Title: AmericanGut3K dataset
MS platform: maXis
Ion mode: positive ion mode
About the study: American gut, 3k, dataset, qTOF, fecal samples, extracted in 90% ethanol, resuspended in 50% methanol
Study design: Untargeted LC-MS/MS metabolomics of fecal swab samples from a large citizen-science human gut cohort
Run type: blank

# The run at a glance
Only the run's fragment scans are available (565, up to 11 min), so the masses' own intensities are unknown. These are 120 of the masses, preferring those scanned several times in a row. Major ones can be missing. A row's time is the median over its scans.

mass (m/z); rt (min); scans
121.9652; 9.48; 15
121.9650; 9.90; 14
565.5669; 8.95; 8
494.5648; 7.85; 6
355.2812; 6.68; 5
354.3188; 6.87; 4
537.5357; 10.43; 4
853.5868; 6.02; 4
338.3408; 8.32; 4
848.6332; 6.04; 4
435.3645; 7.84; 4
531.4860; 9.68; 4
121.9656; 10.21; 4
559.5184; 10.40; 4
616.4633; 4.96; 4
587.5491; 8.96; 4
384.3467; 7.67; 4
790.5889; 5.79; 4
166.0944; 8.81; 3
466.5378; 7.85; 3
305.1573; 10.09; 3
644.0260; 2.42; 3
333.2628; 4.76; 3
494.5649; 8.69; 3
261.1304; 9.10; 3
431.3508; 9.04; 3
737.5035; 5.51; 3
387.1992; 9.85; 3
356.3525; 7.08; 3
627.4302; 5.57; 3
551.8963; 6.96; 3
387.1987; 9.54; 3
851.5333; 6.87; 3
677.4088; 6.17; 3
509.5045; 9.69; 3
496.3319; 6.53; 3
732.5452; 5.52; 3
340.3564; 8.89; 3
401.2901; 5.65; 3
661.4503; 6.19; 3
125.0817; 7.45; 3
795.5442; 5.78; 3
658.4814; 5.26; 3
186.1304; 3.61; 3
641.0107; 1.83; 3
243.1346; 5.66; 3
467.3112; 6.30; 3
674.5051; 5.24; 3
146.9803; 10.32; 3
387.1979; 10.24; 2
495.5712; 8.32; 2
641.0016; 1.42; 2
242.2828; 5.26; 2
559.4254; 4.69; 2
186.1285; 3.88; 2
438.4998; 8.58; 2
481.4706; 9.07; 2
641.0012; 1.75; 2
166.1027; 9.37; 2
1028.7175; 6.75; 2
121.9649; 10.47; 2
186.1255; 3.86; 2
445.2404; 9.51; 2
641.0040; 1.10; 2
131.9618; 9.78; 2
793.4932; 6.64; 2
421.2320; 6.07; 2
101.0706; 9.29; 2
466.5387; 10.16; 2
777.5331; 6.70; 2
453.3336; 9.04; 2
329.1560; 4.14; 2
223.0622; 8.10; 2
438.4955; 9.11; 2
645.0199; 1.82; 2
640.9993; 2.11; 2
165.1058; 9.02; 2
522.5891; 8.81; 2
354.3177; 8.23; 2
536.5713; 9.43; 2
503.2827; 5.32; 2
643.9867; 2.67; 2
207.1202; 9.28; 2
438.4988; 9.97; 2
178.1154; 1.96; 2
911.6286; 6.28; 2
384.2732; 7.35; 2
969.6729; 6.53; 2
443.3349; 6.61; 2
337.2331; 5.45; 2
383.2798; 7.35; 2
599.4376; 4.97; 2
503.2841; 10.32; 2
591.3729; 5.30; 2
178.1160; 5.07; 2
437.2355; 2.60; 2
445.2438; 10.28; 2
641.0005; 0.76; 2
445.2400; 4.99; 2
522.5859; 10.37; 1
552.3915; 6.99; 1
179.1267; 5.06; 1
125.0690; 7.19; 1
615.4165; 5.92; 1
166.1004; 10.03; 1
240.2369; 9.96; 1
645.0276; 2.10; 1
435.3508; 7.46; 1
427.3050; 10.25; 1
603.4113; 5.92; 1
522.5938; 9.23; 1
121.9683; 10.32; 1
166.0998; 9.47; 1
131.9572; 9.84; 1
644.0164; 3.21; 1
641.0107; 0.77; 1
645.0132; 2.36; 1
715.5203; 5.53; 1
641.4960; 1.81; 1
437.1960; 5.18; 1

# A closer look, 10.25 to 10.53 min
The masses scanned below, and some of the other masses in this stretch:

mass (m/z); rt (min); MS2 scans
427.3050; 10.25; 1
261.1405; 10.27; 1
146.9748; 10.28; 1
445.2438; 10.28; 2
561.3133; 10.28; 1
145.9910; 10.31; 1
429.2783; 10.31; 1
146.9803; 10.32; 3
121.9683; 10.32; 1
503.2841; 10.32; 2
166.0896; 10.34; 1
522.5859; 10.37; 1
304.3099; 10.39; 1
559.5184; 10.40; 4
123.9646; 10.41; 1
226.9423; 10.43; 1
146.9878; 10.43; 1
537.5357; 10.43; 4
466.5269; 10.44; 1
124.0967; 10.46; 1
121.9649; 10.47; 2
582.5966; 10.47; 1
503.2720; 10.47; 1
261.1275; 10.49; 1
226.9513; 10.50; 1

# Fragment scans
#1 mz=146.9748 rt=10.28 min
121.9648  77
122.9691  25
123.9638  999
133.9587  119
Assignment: Reads as inorganic or metal-containing ion.

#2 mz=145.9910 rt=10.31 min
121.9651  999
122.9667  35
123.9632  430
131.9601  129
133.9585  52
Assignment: Reads as inorganic or metal-containing ion.

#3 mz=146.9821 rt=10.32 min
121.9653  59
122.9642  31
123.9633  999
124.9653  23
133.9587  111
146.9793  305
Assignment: Reads as inorganic or metal-containing ion.

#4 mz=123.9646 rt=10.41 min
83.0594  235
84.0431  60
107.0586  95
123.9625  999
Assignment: Reads as inorganic or metal-containing ion. A better scan would help confirm this.

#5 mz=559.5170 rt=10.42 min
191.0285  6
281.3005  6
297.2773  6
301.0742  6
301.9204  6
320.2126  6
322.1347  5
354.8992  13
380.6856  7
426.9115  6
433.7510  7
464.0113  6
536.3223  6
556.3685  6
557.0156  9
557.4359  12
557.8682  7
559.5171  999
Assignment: The ion is C34H68N2NaO2+. Another ion of the same compound would help confirm this.

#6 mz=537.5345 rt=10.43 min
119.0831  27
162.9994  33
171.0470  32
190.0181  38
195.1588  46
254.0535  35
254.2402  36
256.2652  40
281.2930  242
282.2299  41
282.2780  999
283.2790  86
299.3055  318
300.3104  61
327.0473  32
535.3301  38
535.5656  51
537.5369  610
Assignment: Tentatively N-[2-(hexadecanoylamino)ethyl]hexadecanamide, CCCCCCCCCCCCCCCC(=O)NCCNC(=O)CCCCCCCCCCCCCCC or a related isomer (C34H68N2O2, [M+H]+). Likely class: Fatty Acyls. A better scan would help confirm this.
Peaks: 537.5369 precursor | 299.3055 C18H39N2O+ | 282.2780 C18H36NO+ | 281.2930 C18H37N2+

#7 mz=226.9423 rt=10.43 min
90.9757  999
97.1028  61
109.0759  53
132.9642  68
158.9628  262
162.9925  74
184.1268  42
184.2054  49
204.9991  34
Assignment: Reads as inorganic or metal-containing ion. A better scan would help confirm this.

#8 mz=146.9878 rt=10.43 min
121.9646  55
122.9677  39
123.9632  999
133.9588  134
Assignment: Reads as inorganic or metal-containing ion.

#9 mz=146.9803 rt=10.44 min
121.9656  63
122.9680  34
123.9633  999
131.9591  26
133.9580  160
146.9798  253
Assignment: Reads as inorganic or metal-containing ion.

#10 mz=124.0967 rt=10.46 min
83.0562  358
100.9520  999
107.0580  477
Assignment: Ion formula probably C4H14NO3+.

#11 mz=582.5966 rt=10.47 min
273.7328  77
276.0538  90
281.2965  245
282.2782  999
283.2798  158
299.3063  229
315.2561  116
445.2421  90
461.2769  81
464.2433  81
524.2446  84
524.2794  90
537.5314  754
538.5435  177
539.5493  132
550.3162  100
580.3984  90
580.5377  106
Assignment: Tentatively N-[2-(hexadecanoylamino)ethyl]octadecanamide, CCCCCCCCCCCCCCCCCC(=O)NCCNC(=O)CCCCCCCCCCCCCCC or a related isomer (C36H72N2O2, [M+NH4]+). A better scan would help confirm this.
Peaks: 539.5493 C34H71N2O2+ loss of C2H5N | 537.5314 C34H69N2O2+ loss of C2H7N | 299.3063 C18H39N2O+ | 282.2782 C18H36NO+

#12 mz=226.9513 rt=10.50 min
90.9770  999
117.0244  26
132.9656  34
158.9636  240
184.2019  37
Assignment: Reads as salt cluster ion.

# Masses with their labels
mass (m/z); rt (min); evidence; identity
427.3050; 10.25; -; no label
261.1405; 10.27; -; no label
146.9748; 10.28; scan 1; probably an inorganic or metal-containing ion
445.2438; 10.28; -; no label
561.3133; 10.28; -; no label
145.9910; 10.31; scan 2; probably an inorganic or metal-containing ion
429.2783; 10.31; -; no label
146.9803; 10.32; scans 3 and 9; probably an inorganic or metal-containing ion
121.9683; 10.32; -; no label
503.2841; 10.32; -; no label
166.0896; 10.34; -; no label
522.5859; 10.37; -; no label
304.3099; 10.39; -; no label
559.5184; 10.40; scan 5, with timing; probably [M+Na]+ of the molecule that gives 537.5357 (tentatively N-[2-(hexadecanoylamino)ethyl]hexadecanamide or an isomer), usually a lab contaminant
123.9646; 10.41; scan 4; probably an inorganic or metal-containing ion
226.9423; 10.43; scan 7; probably an inorganic or metal-containing ion
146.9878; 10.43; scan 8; probably an inorganic or metal-containing ion
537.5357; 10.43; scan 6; tentatively N-[2-(hexadecanoylamino)ethyl]hexadecanamide or an isomer, C34H68N2O2 [M+H]+, usually a lab contaminant
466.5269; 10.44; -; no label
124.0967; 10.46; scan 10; tentatively C4H14NO3+
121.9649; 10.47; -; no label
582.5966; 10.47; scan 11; tentatively N-[2-(hexadecanoylamino)ethyl]octadecanamide or an isomer, C36H72N2O2 [M+NH4]+, usually a lab contaminant
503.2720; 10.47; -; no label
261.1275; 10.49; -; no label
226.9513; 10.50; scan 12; probably a salt cluster ion

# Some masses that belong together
- At 10.43 min, 2 masses probably come from one molecule, tentatively N-[2-(hexadecanoylamino)ethyl]hexadecanamide or an isomer (C34H68N2O2), usually a lab contaminant: 537.5357 [M+H]+ and 559.5184 [M+Na]+.